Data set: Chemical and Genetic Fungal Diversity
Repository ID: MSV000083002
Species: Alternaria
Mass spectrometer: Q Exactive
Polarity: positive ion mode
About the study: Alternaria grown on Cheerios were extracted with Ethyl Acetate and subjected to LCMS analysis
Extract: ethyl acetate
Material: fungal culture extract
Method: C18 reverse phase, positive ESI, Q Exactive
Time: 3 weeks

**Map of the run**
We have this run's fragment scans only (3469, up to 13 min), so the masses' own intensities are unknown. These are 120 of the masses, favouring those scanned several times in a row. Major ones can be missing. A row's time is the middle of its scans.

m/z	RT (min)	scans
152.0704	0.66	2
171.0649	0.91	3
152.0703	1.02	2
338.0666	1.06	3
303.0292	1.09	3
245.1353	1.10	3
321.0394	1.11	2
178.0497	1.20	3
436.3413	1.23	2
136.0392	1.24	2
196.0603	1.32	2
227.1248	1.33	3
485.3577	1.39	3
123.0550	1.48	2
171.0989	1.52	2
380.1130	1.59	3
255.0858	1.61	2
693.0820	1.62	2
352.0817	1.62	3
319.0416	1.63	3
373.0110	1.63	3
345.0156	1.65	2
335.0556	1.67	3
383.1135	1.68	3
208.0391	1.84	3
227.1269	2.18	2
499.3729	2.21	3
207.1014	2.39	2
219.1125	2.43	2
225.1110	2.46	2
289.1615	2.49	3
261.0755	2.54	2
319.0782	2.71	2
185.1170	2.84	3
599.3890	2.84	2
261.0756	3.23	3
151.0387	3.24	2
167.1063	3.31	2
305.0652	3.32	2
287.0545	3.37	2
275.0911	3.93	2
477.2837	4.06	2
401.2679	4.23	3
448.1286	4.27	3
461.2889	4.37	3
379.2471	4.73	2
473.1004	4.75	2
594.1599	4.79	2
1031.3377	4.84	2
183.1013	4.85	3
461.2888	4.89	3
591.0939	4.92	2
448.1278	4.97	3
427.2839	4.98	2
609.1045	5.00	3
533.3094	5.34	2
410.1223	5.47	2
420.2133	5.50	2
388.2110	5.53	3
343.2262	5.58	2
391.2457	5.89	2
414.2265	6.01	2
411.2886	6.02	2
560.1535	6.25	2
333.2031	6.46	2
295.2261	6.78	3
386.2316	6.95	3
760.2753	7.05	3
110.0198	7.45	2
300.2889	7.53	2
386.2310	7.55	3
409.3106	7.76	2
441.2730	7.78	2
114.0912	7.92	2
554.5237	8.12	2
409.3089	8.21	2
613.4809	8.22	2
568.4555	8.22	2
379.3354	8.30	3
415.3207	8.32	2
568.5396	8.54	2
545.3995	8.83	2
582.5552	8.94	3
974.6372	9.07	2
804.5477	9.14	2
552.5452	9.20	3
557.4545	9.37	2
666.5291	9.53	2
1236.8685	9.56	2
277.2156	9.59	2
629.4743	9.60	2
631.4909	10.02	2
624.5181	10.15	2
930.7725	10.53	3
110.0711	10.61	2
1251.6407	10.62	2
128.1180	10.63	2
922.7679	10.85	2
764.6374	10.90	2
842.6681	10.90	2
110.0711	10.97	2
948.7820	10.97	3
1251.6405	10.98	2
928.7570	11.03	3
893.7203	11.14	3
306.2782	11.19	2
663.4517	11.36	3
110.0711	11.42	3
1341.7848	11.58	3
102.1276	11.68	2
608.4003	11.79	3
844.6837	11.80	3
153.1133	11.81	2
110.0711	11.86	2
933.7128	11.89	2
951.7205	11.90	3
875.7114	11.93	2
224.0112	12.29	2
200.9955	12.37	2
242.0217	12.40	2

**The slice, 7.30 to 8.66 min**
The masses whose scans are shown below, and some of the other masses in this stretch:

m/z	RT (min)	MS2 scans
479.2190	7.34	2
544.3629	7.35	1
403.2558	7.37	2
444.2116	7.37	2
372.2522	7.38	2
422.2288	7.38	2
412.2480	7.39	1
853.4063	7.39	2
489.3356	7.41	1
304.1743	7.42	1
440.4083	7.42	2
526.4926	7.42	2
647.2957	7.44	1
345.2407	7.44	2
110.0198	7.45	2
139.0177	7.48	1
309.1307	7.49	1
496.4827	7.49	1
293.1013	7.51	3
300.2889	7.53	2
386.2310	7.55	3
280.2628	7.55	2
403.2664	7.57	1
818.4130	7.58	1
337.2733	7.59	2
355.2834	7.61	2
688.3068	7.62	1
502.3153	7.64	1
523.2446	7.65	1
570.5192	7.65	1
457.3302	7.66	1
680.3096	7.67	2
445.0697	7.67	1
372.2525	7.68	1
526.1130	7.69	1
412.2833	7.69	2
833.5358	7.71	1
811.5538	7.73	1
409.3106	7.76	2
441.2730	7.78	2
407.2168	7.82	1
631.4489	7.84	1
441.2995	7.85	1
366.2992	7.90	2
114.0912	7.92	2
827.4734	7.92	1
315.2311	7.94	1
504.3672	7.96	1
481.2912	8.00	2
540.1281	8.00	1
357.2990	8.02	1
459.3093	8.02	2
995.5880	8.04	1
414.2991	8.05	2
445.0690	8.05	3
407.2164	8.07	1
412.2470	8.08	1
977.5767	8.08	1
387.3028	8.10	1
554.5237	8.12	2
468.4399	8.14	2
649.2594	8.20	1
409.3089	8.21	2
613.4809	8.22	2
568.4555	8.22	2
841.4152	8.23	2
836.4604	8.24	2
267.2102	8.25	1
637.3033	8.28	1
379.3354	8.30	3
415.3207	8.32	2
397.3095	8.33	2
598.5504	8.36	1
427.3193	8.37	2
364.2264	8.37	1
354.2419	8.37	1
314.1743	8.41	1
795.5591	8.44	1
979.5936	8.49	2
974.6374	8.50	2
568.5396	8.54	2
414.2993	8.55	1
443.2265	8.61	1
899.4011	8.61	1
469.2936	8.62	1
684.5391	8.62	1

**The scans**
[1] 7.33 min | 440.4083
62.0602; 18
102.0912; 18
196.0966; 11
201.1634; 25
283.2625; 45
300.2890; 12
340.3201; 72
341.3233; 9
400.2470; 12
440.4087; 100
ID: Tentative composition C27H54NO3+.
Annotated peaks:
- 440.4087: C27H54NO3+ (precursor)
- 340.3201: C21H42NO2+ (C6H12O lost)
- 300.2890: C18H38NO2+ (C9H16O lost)
- 283.2625: C18H35O2+ (C9H19NO lost)
- 201.1634: C15H21+
- 102.0912: C5H12NO+
- 62.0602: C2H8NO+
Chance of each structure for C27H53NO3 [M+H]+:
- CCCCCCCCCCCCCCCC(=O)OCCN1C(C)(C)CC(O)CC1(C)C (in silico): 14%
- none of these: 86%

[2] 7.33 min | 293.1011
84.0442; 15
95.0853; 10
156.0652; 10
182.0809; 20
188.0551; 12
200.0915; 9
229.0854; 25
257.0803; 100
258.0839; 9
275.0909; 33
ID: Likely Altenuene, COc1cc(O)c2c(c1)C1=CC(O)C(O)CC1(C)OC2=O or a close isomer (C15H16O6, [M+H]+).
Annotated peaks:
- 275.0909: C15H15O5+ (H2O lost)
- 257.0803: C15H13O4+ (2 H2O lost)
- 229.0854: C14H13O3+ (CH2O2 + H2O lost)
- 95.0853: C7H11+ (C8H6O6 lost)
Chance of each structure for C15H16O6 [M+H]+:
- Altenuene, COc1cc(O)c2c(c1)C1=CC(O)C(O)CC1(C)OC2=O: 49%
- none of these: 51%

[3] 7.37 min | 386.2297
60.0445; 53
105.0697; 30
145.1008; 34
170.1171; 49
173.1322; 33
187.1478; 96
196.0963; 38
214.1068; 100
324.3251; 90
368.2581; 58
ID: C23H32NO4+; most likely C23H31NO4 as [M+H]+. No structure assigned.
Annotated peaks:
- 214.1068: C10H16NO4+ (C13H16 lost)
- 196.0963: C10H14NO3+ (C13H18O lost)
- 187.1478: C14H19+ (C9H13NO4 lost)
- 173.1322: C13H17+
- 170.1171: C9H16NO2+
- 145.1008: C11H13+
- 105.0697: C8H9+
- 60.0445: C2H6NO+

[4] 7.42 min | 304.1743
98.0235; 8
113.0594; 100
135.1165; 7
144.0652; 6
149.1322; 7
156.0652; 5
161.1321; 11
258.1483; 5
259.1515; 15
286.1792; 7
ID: Tentatively C=C(C)C(=O)OCCOCCOCCOC(=O)C(=C)C (C14H22O6, [M+NH4]+).
Annotated peaks:
- 161.1321: C12H17+
- 156.0652: C7H10NO3+ (C7H16O3 lost)
- 149.1322: C11H17+ (C3H9NO6 lost)
- 135.1165: C10H15+ (C4H11NO6 lost)
- 113.0594: C6H9O2+ (C8H17NO4 lost)
Chance of each structure for C14H22O6 [M+NH4]+:
- C=C(C)C(=O)OCCOCCOCCOC(=O)C(=C)C: 60%
- none of these: 40%

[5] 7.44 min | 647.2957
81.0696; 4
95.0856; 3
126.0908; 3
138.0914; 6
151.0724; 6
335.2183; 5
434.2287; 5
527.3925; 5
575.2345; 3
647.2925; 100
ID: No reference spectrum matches. No formula scored well. Fragments with one fitting formula: 138.0914 C8H12NO+, 126.0908 C7H12NO+, 95.0856 C7H11+, 81.0696 C6H9+.

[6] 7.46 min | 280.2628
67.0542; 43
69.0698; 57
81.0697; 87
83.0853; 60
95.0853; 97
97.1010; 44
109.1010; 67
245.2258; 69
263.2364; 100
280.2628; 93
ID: Tentatively the lipid FA 18:2 amide (C18H33NO, [M+H]+).
Annotated peaks:
- 280.2628: C18H34NO+ (precursor)
- 263.2364: C18H31O+ (NH3 lost)
- 245.2258: C18H29+ (H2O + NH3 lost)
- 109.1010: C8H13+ (C10H21NO lost)
- 97.1010: C7H13+ (C11H21NO lost)
- 95.0853: C7H11+ (C11H23NO lost)
- 83.0853: C6H11+ (C12H23NO lost)
- 81.0697: C6H9+ (C12H25NO lost)
- 69.0698: C5H9+
- 67.0542: C5H7+

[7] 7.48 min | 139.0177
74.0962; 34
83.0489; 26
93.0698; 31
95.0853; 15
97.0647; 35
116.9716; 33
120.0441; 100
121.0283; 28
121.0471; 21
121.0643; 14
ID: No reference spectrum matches. No formula scored well.

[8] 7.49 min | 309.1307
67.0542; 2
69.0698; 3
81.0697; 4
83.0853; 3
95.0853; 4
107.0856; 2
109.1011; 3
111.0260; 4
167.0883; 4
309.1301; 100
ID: Tentative composition C14H22NaO6+. This scan alone may not settle the call.
Annotated peaks:
- 309.1301: C14H22NaO6+ (precursor)
- 109.1011: C8H13+
- 107.0856: C8H11+
- 95.0853: C7H11+
- 83.0853: C6H11+
- 81.0697: C6H9+
- 69.0698: C5H9+
- 67.0542: C5H7+

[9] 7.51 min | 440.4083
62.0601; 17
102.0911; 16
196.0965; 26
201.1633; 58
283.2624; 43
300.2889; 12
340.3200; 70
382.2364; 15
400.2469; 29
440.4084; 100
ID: Tentative composition C27H54NO3+.
Annotated peaks:
- 440.4084: C27H54NO3+ (precursor)
- 340.3200: C21H42NO2+ (C6H12O lost)
- 300.2889: C18H38NO2+ (C9H16O lost)
- 283.2624: C18H35O2+ (C9H19NO lost)
- 201.1633: C15H21+
- 102.0911: C5H12NO+
- 62.0601: C2H8NO+
Chance of each structure for C27H53NO3 [M+H]+:
- CCCCCCCCCCCCCCCC(=O)OCCN1C(C)(C)CC(O)CC1(C)C (in silico): 14%
- none of these: 86%

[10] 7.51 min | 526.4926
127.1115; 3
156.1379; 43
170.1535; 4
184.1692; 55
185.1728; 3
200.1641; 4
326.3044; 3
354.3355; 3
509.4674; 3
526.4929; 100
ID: Tentative composition C31H64N3O3+. This scan alone may not settle the call.
Annotated peaks:
- 526.4929: C31H64N3O3+ (precursor)
- 509.4674: C31H61N2O3+ (NH3 lost)
- 354.3355: C22H44NO2+ (C9H20N2O lost)
- 326.3044: C20H40NO2+
- 200.1641: C11H22NO2+
- 184.1692: C11H22NO+
- 170.1535: C10H20NO+
- 156.1379: C9H18NO+
- 127.1115: C8H15O+

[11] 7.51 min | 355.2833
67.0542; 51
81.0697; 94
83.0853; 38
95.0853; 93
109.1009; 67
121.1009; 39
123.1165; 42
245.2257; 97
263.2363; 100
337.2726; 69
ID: C21H39O4+; most likely C21H38O4 as [M+H]+. No structure assigned.
Annotated peaks:
- 337.2726: C21H37O3+ (H2O lost)
- 263.2363: C18H31O+ (C3H8O3 lost)
- 245.2257: C18H29+
- 123.1165: C9H15+
- 121.1009: C9H13+
- 109.1009: C8H13+
- 95.0853: C7H11+
- 83.0853: C6H11+
- 81.0697: C6H9+
- 67.0542: C5H7+

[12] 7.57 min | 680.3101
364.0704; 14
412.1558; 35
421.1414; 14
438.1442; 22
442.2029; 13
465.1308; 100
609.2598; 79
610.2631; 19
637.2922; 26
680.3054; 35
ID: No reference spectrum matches. No formula scored well.

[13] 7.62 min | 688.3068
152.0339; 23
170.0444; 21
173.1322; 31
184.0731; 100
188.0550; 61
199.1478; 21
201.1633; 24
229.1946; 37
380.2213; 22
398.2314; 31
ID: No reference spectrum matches. Ranked ion formulas (unconfirmed): C32H51NO13P+ 0.31. Fragments with one fitting formula: 173.1322 C13H17+, 170.0444 C7H8NO4+.

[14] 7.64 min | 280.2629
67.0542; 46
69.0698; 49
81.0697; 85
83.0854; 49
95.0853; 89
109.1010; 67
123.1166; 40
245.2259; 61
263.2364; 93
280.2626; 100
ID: Tentatively the lipid FA 18:2 amide (C18H33NO, [M+H]+).
Annotated peaks:
- 280.2626: C18H34NO+ (precursor)
- 263.2364: C18H31O+ (NH3 lost)
- 245.2259: C18H29+ (H2O + NH3 lost)
- 123.1166: C9H15+ (C9H19NO lost)
- 109.1010: C8H13+ (C10H21NO lost)
- 95.0853: C7H11+ (C11H23NO lost)
- 83.0854: C6H11+ (C12H23NO lost)
- 81.0697: C6H9+ (C12H25NO lost)
- 69.0698: C5H9+
- 67.0542: C5H7+

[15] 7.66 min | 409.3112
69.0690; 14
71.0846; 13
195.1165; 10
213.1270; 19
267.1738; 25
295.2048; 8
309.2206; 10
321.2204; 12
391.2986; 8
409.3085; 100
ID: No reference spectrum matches. No formula scored well.

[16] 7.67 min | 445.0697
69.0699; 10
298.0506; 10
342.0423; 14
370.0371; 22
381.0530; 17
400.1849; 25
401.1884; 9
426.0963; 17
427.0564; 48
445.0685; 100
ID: Tentative composition C20H17N2O8S+. This scan alone may not settle the call.

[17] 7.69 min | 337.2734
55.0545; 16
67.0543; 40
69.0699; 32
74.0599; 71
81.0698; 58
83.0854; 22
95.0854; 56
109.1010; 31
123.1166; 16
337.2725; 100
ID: Ion formula C21H37O3+; adduct and structure open.
Annotated peaks:
- 337.2725: C21H37O3+ (precursor)
- 123.1166: C9H15+
- 109.1010: C8H13+
- 95.0854: C7H11+
- 83.0854: C6H11+
- 81.0698: C6H9+
- 69.0699: C5H9+
- 67.0543: C5H7+
- 55.0545: C4H7+

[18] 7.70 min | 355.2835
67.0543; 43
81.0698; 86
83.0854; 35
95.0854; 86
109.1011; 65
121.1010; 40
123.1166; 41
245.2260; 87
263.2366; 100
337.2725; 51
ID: C21H39O4+; most likely C21H38O4 as [M+H]+. No structure assigned.
Annotated peaks:
- 337.2725: C21H37O3+ (H2O lost)
- 263.2366: C18H31O+ (C3H8O3 lost)
- 245.2260: C18H29+
- 123.1166: C9H15+
- 121.1010: C9H13+
- 109.1011: C8H13+
- 95.0854: C7H11+
- 83.0854: C6H11+
- 81.0698: C6H9+
- 67.0543: C5H7+

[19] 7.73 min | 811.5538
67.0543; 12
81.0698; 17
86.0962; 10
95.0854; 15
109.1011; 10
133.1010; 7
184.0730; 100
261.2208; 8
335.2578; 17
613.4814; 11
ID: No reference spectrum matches. No formula scored well. Fragments with one fitting formula: 133.1010 C10H13+, 109.1011 C8H13+, 95.0854 C7H11+, 86.0962 C5H12N+, 81.0698 C6H9+, 67.0543 C5H7+.

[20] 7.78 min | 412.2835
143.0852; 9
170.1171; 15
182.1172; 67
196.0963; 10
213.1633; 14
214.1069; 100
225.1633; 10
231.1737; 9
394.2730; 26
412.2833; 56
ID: Ion formula C26H38NO3+; adduct and structure open. Likely class: Prenol lipids.
Annotated peaks:
- 412.2833: C26H38NO3+ (precursor)
- 394.2730: C26H36NO2+ (H2O lost)
- 231.1737: C16H23O+ (C10H15NO2 lost)
- 225.1633: C17H21+ (C9H17NO3 lost)
- 213.1633: C16H21+ (C10H17NO3 lost)
- 196.0963: C10H14NO3+
- 182.1172: C10H16NO2+
- 170.1171: C9H16NO2+
- 143.0852: C11H11+

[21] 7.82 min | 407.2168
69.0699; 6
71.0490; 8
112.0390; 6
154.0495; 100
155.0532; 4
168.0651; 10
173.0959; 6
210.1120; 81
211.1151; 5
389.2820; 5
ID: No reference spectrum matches. Ranked ion formulas (unconfirmed): C21H31N2O6+ 0.37. Fragments with one fitting formula: 168.0651 C8H10NO3+, 154.0495 C7H8NO3+, 112.0390 C5H6NO2+, 71.0490 C4H7O+, 69.0699 C5H9+.

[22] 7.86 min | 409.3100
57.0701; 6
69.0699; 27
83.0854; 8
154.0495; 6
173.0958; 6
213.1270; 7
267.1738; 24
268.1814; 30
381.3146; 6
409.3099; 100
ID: Tentative composition C28H41O2+. Likely class: Steroids and steroid derivatives.
Annotated peaks:
- 409.3099: C28H41O2+ (precursor)
- 381.3146: C27H41O+ (CO lost)
- 268.1814: C19H24O+•
- 267.1738: C19H23O+ (C9H18O lost)
- 213.1270: C15H17O+ (C13H24O lost)
- 173.0958: C12H13O+
- 83.0854: C6H11+
- 69.0699: C5H9+
- 57.0701: C4H9+

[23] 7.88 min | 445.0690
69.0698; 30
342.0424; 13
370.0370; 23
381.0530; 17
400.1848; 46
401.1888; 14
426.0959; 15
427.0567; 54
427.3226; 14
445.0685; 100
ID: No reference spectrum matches. No formula scored well. Mass differences fit CH2O2 + H2O to 381.0530, C2H5NO2 to 370.0370. Fragments with one fitting formula: 69.0698 C5H9+.

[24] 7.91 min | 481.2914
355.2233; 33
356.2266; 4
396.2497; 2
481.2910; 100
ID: C28H42NaO5+; most likely C28H42O5 as [M+Na]+. No structure assigned. Likely class: Prenol lipids.
Annotated peaks:
- 481.2910: C28H42NaO5+ (precursor)
- 355.2233: C21H32NaO3+ (C7H10O2 lost)

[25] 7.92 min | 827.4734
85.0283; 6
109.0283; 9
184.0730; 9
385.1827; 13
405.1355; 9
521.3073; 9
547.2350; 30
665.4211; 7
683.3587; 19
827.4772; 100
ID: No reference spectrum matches. No formula scored well. Mass differences fit C6H10O5 to 665.4211. Fragments with one fitting formula: 109.0283 C6H5O2+, 85.0283 C4H5O2+.

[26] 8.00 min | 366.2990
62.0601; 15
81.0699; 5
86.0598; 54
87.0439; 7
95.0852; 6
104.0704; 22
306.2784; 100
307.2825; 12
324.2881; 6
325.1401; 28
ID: C22H40NO3+; most likely C22H39NO3 as [M+H]+. No structure assigned. Likely class: Fatty Acyls.
Annotated peaks:
- 324.2881: C20H38NO2+ (C2H2O lost)
- 306.2784: C20H36NO+ (C2H4O2 lost)
- 104.0704: C4H10NO2+
- 95.0852: C7H11+
- 87.0439: C4H7O2+
- 86.0598: C4H8NO+
- 81.0699: C6H9+
- 62.0601: C2H8NO+
Chance of each structure for C22H39NO3 [M+H]+:
- CCCCCC=CCC=CCCCCCCCC(=O)NCCOC(C)=O (in silico): 22%
- none of these: 78%

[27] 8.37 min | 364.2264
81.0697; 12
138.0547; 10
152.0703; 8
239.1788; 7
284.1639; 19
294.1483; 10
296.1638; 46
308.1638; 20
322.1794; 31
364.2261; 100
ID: Tentative composition C24H30NO2+. This ion alone may not settle the call.
Annotated peaks:
- 364.2261: C24H30NO2+ (precursor)
- 322.1794: C21H24NO2+ (C3H6 lost)
- 308.1638: C20H22NO2+ (C4H8 lost)
- 296.1638: C19H22NO2+ (C5H8 lost)
- 294.1483: C19H20NO2+ (C5H10 lost)
- 284.1639: C18H22NO2+ (C6H8 lost)
- 239.1788: C18H23+ (C6H7NO2 lost)
- 152.0703: C8H10NO2+
- 138.0547: C7H8NO2+
- 81.0697: C6H9+

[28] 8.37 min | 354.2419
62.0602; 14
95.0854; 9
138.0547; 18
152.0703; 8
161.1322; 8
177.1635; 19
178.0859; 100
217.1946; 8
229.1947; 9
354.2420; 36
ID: Ion formula C23H32NO2+; adduct and structure open.
Annotated peaks:
- 354.2420: C23H32NO2+ (precursor)
- 229.1947: C17H25+ (C6H7NO2 lost)
- 217.1946: C16H25+ (C7H7NO2 lost)
- 178.0859: C10H12NO2+ (C13H20 lost)
- 177.1635: C13H21+ (C10H11NO2 lost)
- 161.1322: C12H17+ (C11H15NO2 lost)
- 152.0703: C8H10NO2+
- 138.0547: C7H8NO2+
- 95.0854: C7H11+
- 62.0602: C2H8NO+

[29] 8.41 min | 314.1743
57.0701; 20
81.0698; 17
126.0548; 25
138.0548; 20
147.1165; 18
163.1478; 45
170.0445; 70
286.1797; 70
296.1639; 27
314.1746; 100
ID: Ion formula C19H24NO3+; adduct and structure open.
Annotated peaks:
- 314.1746: C19H24NO3+ (precursor)
- 296.1639: C19H22NO2+ (H2O lost)
- 286.1797: C18H24NO2+ (CO lost)
- 163.1478: C12H19+ (C7H5NO3 lost)
- 147.1165: C11H15+ (C8H9NO3 lost)
- 138.0548: C7H8NO2+ (C12H16O lost)
- 126.0548: C6H8NO2+ (C13H16O lost)
- 81.0698: C6H9+
- 57.0701: C4H9+

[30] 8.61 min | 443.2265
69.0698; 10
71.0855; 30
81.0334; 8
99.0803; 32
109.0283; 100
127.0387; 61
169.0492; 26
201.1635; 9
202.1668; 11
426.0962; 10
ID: Tentative composition C22H35O9+.
Annotated peaks:
- 201.1635: C15H21+
- 169.0492: C8H9O4+
- 127.0387: C6H7O3+
- 109.0283: C6H5O2+
- 99.0803: C6H11O+
- 81.0334: C5H5O+
- 71.0855: C5H11+
- 69.0698: C5H9+

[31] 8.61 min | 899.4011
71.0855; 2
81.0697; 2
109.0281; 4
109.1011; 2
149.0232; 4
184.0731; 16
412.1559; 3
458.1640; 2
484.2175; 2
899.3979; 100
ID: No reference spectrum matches. No formula scored well. Fragments with one fitting formula: 109.1011 C8H13+, 109.0281 C6H5O2+, 81.0697 C6H9+, 71.0855 C5H11+.

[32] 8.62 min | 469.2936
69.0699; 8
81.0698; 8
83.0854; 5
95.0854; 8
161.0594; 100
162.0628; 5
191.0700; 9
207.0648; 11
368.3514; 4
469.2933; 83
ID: Tentative composition C29H41O5+.
Annotated peaks:
- 469.2933: C29H41O5+ (precursor)
- 207.0648: C11H11O4+
- 191.0700: C11H11O3+
- 161.0594: C10H9O2+
- 95.0854: C7H11+
- 83.0854: C6H11+
- 81.0698: C6H9+
- 69.0699: C5H9+

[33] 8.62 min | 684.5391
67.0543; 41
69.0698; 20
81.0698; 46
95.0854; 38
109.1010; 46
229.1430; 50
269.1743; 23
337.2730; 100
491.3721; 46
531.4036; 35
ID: Tentative composition C39H74NO8+. This scan alone may not settle the call.
Annotated peaks:
- 337.2730: C21H37O3+
- 269.1743: C15H25O4+
- 229.1430: C12H21O4+
- 109.1010: C8H13+
- 95.0854: C7H11+
- 81.0698: C6H9+
- 69.0698: C5H9+
- 67.0543: C5H7+

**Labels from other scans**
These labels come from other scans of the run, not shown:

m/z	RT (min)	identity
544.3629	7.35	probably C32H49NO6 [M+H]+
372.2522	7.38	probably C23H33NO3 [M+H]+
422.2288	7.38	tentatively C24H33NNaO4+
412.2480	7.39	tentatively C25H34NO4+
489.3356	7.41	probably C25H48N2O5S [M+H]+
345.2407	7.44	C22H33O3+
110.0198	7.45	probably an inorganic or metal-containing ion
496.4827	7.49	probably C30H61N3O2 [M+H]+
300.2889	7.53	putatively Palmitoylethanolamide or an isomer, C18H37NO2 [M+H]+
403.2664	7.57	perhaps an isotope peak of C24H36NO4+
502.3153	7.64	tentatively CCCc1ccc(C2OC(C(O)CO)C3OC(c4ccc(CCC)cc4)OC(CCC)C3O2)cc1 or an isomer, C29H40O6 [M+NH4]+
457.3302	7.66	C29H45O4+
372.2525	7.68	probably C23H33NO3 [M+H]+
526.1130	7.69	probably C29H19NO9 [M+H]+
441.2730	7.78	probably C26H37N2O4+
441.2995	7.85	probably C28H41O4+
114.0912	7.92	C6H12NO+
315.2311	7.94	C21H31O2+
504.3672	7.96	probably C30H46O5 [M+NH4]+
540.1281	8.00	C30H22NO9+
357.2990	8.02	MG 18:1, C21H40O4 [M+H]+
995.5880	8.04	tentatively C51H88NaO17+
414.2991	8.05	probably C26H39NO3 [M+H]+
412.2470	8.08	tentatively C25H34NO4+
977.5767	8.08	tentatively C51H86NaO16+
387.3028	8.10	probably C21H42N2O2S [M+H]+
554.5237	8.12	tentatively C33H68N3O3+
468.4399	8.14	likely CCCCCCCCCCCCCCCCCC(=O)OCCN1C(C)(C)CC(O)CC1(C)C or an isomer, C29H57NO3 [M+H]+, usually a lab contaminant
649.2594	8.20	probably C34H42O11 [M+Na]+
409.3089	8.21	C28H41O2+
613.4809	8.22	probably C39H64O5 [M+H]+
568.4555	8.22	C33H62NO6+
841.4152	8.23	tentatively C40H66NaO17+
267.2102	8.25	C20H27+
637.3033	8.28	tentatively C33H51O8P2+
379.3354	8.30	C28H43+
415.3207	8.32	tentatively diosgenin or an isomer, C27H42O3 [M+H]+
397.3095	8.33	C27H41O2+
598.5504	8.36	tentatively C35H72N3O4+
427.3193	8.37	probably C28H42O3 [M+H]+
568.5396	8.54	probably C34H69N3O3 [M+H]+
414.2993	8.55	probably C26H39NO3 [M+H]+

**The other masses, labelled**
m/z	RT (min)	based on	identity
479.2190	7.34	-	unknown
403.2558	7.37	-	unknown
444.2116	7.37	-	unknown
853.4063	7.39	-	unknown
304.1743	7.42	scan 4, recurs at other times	tentatively C=C(C)C(=O)OCCOCCOCCOC(=O)C(=C)C, C14H22O6 [M+NH4]+, usually a lab contaminant (perhaps background, or a peak's tail)
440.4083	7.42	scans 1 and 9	tentatively C27H54NO3+
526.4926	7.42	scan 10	tentatively C31H64N3O3+
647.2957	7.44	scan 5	unknown
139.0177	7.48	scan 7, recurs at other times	unknown (perhaps background, or a peak's tail)
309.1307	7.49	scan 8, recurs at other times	tentatively C14H22NaO6+ (perhaps background, or a peak's tail)
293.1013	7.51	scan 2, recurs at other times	likely Altenuene or an isomer, C15H16O6 [M+H]+ (perhaps background, or a peak's tail)
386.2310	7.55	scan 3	probably C23H31NO4 [M+H]+
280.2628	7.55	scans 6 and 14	tentatively FA 18:2 amide, C18H33NO [M+H]+
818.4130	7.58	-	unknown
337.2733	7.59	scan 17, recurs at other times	C21H37O3+ (perhaps background, or a peak's tail)
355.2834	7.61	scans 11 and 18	probably C21H38O4 [M+H]+
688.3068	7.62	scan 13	unknown
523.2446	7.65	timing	probably [M+K]+ of the molecule that gives 502.3153 (C29H40O6)
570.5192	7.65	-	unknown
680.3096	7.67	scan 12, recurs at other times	unknown (perhaps background, or a peak's tail)
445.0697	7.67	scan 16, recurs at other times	tentatively C20H17N2O8S+ (perhaps background, or a peak's tail)
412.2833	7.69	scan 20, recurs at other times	C26H38NO3+ (perhaps background, or a peak's tail)
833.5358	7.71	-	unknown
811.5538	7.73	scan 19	unknown
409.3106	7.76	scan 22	tentatively C28H41O2+
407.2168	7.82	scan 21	unknown
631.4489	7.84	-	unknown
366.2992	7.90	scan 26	probably C22H39NO3 [M+H]+
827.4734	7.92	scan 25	unknown
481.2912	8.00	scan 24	probably C28H42O5 [M+Na]+
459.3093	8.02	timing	probably [M+H]+ of the molecule that gives 481.2912 (C28H42O5)
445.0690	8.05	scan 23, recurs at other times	unknown (perhaps background, or a peak's tail)
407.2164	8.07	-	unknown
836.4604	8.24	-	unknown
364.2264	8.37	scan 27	tentatively C24H30NO2+
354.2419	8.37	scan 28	C23H32NO2+
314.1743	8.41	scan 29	C19H24NO3+
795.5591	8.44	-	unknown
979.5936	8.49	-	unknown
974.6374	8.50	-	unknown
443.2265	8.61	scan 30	tentatively C22H35O9+
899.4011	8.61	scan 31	unknown
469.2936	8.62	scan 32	tentatively C29H41O5+
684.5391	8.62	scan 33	tentatively C39H74NO8+

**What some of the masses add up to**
- At 7.64 min, 2 masses probably come from one molecule, tentatively CCCc1ccc(C2OC(C(O)CO)C3OC(c4ccc(CCC)cc4)OC(CCC)C3O2)cc1 or an isomer (C29H40O6): 502.3153 [M+NH4]+ and 523.2446 [M+K]+.
- At 8.00 min, 2 masses probably come from one molecule, C28H42O5: 481.2912 [M+Na]+ and 459.3093 [M+H]+.